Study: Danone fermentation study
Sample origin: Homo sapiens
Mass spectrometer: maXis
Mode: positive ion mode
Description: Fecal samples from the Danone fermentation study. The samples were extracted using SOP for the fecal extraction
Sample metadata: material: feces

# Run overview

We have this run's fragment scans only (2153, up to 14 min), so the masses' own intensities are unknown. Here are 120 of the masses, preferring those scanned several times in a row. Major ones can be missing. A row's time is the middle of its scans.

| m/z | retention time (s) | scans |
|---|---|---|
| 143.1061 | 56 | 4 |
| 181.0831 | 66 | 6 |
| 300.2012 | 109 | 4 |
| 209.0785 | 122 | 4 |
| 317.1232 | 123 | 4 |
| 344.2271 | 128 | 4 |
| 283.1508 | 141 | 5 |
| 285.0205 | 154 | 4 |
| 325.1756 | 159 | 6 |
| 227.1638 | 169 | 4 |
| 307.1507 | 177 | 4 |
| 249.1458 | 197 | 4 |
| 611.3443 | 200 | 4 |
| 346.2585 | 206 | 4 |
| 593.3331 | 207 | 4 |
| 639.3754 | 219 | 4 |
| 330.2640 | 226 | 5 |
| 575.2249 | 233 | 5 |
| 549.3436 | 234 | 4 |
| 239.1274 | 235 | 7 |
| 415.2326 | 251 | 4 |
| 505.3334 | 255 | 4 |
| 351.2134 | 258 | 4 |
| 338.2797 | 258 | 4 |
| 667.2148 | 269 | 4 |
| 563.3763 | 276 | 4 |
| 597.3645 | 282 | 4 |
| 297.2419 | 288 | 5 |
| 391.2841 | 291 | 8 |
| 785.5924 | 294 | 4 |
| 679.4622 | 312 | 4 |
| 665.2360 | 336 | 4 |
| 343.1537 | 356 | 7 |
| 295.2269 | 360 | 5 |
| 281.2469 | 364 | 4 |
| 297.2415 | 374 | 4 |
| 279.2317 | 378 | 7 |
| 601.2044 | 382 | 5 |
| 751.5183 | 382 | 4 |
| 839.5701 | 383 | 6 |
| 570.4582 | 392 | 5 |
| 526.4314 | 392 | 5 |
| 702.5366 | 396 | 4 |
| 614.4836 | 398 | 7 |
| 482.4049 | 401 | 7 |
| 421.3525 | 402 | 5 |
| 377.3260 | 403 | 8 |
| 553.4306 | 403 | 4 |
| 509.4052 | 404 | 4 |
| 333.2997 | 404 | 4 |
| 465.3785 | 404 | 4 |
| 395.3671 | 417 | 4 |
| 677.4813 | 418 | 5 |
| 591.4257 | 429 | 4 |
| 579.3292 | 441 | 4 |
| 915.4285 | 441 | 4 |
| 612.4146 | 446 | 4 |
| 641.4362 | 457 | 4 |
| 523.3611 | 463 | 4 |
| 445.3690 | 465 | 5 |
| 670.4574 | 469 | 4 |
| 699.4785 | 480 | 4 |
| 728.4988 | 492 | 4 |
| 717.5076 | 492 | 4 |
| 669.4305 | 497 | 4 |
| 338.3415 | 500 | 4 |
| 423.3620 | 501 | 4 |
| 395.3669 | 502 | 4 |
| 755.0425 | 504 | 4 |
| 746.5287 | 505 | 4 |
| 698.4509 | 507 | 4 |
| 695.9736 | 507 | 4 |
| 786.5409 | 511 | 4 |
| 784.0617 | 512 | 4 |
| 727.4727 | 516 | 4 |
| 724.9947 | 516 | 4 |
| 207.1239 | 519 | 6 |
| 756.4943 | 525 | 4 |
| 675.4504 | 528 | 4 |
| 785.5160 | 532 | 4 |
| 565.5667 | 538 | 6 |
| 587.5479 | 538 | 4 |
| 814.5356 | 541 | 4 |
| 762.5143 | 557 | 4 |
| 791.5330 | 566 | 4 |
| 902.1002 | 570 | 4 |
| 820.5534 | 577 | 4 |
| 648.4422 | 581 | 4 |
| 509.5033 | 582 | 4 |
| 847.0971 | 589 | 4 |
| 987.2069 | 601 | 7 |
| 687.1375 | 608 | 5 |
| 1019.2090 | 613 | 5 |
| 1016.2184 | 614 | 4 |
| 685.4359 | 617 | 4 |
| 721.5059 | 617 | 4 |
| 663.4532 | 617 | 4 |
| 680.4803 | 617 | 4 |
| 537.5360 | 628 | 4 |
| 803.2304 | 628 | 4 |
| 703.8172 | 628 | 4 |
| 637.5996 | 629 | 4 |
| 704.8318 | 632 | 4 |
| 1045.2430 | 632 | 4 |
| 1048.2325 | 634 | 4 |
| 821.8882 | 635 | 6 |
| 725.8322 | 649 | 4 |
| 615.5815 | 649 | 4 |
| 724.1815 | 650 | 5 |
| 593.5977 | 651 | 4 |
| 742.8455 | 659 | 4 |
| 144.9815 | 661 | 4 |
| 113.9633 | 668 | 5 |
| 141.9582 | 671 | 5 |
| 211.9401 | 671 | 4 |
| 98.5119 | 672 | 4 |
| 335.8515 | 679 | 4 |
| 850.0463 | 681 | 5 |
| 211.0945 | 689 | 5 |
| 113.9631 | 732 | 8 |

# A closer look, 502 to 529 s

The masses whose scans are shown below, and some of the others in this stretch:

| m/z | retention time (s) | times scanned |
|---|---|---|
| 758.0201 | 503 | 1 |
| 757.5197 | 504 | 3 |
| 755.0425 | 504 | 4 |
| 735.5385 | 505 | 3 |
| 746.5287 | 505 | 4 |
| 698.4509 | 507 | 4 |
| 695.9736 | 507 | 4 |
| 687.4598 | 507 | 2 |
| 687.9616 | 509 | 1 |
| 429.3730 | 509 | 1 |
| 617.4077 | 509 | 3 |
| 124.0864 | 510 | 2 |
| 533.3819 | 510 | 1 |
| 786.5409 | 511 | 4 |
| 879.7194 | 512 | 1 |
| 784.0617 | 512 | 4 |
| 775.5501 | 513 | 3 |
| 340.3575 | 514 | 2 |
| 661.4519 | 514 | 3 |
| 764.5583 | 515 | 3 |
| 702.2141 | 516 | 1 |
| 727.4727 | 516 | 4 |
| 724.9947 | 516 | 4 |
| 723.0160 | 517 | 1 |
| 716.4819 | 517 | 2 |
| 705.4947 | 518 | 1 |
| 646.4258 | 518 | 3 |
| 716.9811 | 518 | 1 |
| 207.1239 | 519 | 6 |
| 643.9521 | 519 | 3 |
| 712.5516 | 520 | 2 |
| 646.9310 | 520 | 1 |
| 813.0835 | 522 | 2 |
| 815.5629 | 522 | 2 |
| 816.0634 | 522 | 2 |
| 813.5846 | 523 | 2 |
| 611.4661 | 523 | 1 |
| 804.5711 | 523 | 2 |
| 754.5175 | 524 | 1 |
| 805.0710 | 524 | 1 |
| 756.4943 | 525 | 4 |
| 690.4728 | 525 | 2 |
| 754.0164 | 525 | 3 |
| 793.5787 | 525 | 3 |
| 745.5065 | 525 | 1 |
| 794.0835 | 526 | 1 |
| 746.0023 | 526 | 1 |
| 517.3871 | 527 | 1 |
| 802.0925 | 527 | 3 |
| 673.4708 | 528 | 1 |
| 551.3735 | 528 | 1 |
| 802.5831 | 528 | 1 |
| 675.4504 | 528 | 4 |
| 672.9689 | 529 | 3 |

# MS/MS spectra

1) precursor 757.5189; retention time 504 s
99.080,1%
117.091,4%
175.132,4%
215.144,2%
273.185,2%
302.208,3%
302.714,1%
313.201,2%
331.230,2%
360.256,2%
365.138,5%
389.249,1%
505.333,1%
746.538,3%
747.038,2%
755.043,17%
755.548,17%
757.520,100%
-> Best ion formula, uncertain: C41H75NO9P+. The selected precursor is its M+1 isotope peak.

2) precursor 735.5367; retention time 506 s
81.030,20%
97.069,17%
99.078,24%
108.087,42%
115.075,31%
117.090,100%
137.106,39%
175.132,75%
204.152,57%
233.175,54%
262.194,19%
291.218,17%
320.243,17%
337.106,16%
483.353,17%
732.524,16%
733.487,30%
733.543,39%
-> Fragments with one fitting formula: 115.075 C6H11O2+. No confident formula. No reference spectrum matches.

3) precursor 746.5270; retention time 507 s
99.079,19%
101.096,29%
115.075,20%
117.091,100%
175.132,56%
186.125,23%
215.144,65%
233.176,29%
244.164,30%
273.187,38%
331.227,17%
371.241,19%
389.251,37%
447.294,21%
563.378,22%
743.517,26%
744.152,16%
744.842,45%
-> Fragments with one fitting formula: 117.091 C6H13O2+, 115.075 C6H11O2+, 101.096 C6H13O+. No confident formula. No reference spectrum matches.

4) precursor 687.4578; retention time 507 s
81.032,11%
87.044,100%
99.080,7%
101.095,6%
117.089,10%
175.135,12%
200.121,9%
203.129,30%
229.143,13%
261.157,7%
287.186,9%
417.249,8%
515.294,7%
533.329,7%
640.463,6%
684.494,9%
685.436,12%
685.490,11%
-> Fragments with one fitting formula: 87.044 C4H7O2+. No confident formula. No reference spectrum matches.

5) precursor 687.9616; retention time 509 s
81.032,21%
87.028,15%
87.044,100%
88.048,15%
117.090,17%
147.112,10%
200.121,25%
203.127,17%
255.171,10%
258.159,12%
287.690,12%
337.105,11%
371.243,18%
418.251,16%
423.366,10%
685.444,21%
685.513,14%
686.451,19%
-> Fragments with one fitting formula: 147.112 C6H15N2O2+, 87.044 C4H7O2+. No confident formula. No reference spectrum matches.

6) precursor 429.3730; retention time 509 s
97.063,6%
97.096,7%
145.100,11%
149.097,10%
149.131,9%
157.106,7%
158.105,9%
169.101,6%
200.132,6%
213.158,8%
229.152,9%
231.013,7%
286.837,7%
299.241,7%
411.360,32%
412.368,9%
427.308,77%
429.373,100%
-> Best ion formula, uncertain: C29H49O2+.

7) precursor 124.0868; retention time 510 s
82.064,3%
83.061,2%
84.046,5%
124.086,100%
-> Composition C6H10N3+; not identified further.

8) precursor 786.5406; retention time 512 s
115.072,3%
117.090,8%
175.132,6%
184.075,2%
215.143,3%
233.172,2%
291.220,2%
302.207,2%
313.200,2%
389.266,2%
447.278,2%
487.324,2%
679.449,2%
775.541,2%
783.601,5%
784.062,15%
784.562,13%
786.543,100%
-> Best ion formula, uncertain: C46H77NO7P+. This scan alone may not settle the call.

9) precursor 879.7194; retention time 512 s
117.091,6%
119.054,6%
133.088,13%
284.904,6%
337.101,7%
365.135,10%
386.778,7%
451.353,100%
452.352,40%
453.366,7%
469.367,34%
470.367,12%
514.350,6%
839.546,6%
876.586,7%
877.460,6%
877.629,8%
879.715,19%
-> Best ion formula, uncertain: C58H96NaO4+. Another ion of the same compound would help confirm this.
Peaks:
  117.091 C6H13O2+
  451.353 C29H48NaO2+
  469.367 C31H49O3+
  879.715 C58H96NaO4+ (precursor)

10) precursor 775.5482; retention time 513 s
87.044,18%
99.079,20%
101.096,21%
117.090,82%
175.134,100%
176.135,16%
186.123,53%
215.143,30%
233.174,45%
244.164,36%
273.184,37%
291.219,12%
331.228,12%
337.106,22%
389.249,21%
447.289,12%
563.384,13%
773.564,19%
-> Fragments with one fitting formula: 101.096 C6H13O+, 87.044 C4H7O2+. No confident formula. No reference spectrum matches.

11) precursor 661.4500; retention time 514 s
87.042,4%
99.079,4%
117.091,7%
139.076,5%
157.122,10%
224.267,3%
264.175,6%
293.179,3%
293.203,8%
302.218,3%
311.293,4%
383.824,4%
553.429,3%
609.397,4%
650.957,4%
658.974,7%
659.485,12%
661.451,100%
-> Fragments with one fitting formula: 157.122 C9H17O2+, 117.091 C6H13O2+. No confident formula. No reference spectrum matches.

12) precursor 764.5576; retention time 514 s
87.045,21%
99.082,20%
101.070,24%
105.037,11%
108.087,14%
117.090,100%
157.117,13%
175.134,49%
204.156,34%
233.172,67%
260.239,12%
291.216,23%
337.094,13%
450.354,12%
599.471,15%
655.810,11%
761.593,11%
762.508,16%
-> Best ion formula, uncertain: C44H79NO7P+.

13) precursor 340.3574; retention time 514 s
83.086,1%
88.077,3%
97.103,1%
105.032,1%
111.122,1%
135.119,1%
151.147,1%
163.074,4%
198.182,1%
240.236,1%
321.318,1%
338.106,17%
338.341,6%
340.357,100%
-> Best ion formula, uncertain: C22H46NO+.

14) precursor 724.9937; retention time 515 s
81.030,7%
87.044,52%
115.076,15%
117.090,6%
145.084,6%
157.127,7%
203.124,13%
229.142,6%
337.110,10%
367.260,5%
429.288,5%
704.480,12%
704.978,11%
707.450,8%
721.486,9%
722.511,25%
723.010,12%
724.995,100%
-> Fragments with one fitting formula: 115.076 C6H11O2+, 87.044 C4H7O2+. No confident formula. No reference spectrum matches.

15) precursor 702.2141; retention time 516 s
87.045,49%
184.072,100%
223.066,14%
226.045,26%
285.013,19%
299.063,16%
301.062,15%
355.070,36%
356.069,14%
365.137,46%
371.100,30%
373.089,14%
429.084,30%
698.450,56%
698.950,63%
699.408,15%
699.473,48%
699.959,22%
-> Reads as siloxane background ion. This scan alone may not settle the call.

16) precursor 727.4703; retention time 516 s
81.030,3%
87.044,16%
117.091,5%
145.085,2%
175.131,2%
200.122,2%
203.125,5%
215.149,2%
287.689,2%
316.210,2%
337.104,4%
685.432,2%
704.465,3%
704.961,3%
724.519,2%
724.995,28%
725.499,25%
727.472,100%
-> Fragments with one fitting formula: 117.091 C6H13O2+, 87.044 C4H7O2+. No confident formula. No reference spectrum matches.

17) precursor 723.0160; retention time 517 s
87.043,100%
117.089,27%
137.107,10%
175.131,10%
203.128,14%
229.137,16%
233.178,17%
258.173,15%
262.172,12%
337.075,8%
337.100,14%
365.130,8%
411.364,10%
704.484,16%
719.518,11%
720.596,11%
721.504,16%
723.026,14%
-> Fragments with one fitting formula: 137.107 C8H13N2+, 87.043 C4H7O2+. No confident formula. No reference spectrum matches.

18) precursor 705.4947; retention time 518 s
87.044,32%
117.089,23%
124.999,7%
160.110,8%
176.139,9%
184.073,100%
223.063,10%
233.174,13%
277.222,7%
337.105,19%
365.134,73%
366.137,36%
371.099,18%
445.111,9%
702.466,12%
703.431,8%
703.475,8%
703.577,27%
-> A weak lead: SM 35:7;O2, C40H69N2O6P, [M+H]+.

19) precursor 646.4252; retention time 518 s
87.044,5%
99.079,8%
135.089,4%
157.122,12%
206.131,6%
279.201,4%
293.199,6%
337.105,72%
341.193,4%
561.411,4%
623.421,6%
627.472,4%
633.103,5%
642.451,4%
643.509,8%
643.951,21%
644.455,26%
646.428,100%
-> Fragments with one fitting formula: 157.122 C9H17O2+, 87.044 C4H7O2+. No confident formula. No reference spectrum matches.

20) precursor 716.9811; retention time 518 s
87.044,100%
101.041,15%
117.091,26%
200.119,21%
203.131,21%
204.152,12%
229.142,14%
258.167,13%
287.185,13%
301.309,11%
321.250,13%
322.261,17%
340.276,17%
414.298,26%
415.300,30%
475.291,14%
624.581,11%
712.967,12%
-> Fragments with one fitting formula: 117.091 C6H13O2+, 87.044 C4H7O2+. No confident formula. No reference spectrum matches.

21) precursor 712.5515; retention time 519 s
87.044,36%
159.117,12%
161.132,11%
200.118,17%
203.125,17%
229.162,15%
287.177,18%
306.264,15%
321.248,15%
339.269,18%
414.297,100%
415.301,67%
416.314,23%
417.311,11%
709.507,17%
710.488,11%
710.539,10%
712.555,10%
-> Best ion formula, uncertain: C44H74NO6+.
Candidates for C44H73NO6 [M+H]+, with the chance of each:
  CCCCCC=CCC=CCCCCCCCC(=O)OC1CCC2(C)C(CCC3C2CC(O)C2(C)C(C(C)CCC(=O)NCC(=O)O)CCC32)C1 (0.20)
  not listed (0.80)
Peaks:
  87.044 C4H7O2+
  159.117 C12H15+
  161.132 C12H17+
  200.118 C14H16O+•
  306.264 C16H36NO4+
  339.269 C24H35O+
  416.314 C26H42NO3+
  712.555 C44H74NO6+ (precursor)

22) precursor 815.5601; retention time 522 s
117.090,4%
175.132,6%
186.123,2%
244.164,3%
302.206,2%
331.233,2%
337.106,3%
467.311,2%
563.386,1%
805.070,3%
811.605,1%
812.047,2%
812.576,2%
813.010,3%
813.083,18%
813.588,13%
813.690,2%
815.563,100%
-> Best ion formula, uncertain: C42H82NNaO10P+. The selected precursor is its M+1 isotope peak.

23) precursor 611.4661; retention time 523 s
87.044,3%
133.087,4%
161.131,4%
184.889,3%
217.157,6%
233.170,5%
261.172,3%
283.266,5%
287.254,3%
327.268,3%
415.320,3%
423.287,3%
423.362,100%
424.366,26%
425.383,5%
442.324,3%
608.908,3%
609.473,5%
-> Ion C39H63O5+, likely [M+H]+ of C39H62O5; structure open. Likely class: Prenol lipids. This scan alone may not settle the call.
Peaks:
  217.157 C15H21O+
  423.362 C30H47O+

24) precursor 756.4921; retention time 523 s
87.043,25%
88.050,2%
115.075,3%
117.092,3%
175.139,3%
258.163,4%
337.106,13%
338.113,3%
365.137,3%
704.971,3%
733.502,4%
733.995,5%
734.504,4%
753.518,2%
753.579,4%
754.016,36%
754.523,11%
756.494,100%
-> Fragments with one fitting formula: 117.092 C6H13O2+, 87.043 C4H7O2+. No confident formula. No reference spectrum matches.

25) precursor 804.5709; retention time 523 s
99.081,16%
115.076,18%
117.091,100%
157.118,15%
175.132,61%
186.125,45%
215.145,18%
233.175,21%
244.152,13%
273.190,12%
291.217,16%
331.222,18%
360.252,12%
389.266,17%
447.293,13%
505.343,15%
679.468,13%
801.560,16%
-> Fragments with one fitting formula: 117.091 C6H13O2+, 99.081 C6H11O+. No confident formula. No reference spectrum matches.

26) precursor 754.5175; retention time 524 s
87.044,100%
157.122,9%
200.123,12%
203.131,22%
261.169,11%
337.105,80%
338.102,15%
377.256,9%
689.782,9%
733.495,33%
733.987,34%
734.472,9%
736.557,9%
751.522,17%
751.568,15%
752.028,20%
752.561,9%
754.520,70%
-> Fragments with one fitting formula: 157.122 C9H17O2+, 87.044 C4H7O2+. No confident formula. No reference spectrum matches.

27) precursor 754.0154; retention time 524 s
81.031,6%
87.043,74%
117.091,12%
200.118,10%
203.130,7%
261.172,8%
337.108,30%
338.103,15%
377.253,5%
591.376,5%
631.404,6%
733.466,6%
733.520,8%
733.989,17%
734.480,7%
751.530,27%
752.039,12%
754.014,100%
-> Fragments with one fitting formula: 117.091 C6H13O2+, 87.043 C4H7O2+. No confident formula. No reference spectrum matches.

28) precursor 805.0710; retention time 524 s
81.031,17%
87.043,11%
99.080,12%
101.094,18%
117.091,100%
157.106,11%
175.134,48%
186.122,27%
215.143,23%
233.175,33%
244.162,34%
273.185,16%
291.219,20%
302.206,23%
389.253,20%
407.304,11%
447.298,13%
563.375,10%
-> Fragments with one fitting formula: 117.091 C6H13O2+, 87.043 C4H7O2+. No confident formula. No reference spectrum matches.

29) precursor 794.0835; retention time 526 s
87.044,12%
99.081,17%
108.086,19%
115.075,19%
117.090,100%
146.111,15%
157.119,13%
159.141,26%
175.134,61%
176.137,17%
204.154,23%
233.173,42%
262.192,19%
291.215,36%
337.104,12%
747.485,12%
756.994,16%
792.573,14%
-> Fragments with one fitting formula: 115.075 C6H11O2+, 99.081 C6H11O+, 87.044 C4H7O2+. No confident formula. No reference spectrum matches.

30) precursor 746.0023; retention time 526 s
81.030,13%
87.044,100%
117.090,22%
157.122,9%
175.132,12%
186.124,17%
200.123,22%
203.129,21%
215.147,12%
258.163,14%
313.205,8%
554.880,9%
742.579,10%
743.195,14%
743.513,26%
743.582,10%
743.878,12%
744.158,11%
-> Fragments with one fitting formula: 157.122 C9H17O2+, 87.044 C4H7O2+. No confident formula. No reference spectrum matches.

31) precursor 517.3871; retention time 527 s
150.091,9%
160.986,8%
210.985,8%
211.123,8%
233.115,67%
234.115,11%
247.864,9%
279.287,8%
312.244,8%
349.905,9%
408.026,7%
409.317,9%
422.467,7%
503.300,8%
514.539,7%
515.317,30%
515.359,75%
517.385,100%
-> Best ion formula, uncertain: C30H54NaO5+. This scan alone may not settle the call.

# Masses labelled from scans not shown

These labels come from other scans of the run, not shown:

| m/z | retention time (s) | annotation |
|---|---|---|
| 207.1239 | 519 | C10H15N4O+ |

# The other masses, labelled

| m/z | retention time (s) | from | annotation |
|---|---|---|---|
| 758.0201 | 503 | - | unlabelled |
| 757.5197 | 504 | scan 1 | perhaps an isotope peak of C41H75NO9P+ |
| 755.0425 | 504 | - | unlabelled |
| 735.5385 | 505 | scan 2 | unlabelled |
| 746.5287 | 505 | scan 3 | unlabelled |
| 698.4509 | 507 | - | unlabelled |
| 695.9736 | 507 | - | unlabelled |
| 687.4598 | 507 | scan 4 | unlabelled |
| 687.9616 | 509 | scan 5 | unlabelled |
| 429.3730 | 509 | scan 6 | tentatively C29H49O2+ |
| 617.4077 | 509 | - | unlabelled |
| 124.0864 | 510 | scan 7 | probably C6H10N3+ |
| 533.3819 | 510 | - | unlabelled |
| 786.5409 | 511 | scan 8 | tentatively C46H77NO7P+ |
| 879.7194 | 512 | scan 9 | tentatively C58H96NaO4+ |
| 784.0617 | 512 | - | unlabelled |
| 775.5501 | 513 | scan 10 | unlabelled |
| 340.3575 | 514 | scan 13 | tentatively C22H46NO+ |
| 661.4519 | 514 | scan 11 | unlabelled |
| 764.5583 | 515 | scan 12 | tentatively C44H79NO7P+ |
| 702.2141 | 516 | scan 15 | probably a siloxane background ion |
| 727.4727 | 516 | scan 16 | unlabelled |
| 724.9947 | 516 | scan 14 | unlabelled |
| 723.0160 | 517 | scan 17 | unlabelled |
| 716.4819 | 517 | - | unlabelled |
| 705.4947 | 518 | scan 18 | tentatively SM 35:7;O2, C40H69N2O6P [M+H]+ |
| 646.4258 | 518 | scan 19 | unlabelled |
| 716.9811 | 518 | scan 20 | unlabelled |
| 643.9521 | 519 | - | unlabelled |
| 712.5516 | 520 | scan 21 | tentatively C44H74NO6+ |
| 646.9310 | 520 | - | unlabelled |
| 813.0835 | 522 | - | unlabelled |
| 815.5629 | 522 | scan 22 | perhaps an isotope peak of C42H82NNaO10P+ |
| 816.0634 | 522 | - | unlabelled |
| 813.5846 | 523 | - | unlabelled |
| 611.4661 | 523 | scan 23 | probably C39H62O5 [M+H]+ |
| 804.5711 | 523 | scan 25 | unlabelled |
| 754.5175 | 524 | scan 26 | unlabelled |
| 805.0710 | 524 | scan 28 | unlabelled |
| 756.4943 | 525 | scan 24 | unlabelled |
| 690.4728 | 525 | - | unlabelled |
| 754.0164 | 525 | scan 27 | unlabelled |
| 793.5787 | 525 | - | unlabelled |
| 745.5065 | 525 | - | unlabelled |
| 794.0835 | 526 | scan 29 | unlabelled |
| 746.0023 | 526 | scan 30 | unlabelled |
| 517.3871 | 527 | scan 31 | tentatively C30H54NaO5+ |
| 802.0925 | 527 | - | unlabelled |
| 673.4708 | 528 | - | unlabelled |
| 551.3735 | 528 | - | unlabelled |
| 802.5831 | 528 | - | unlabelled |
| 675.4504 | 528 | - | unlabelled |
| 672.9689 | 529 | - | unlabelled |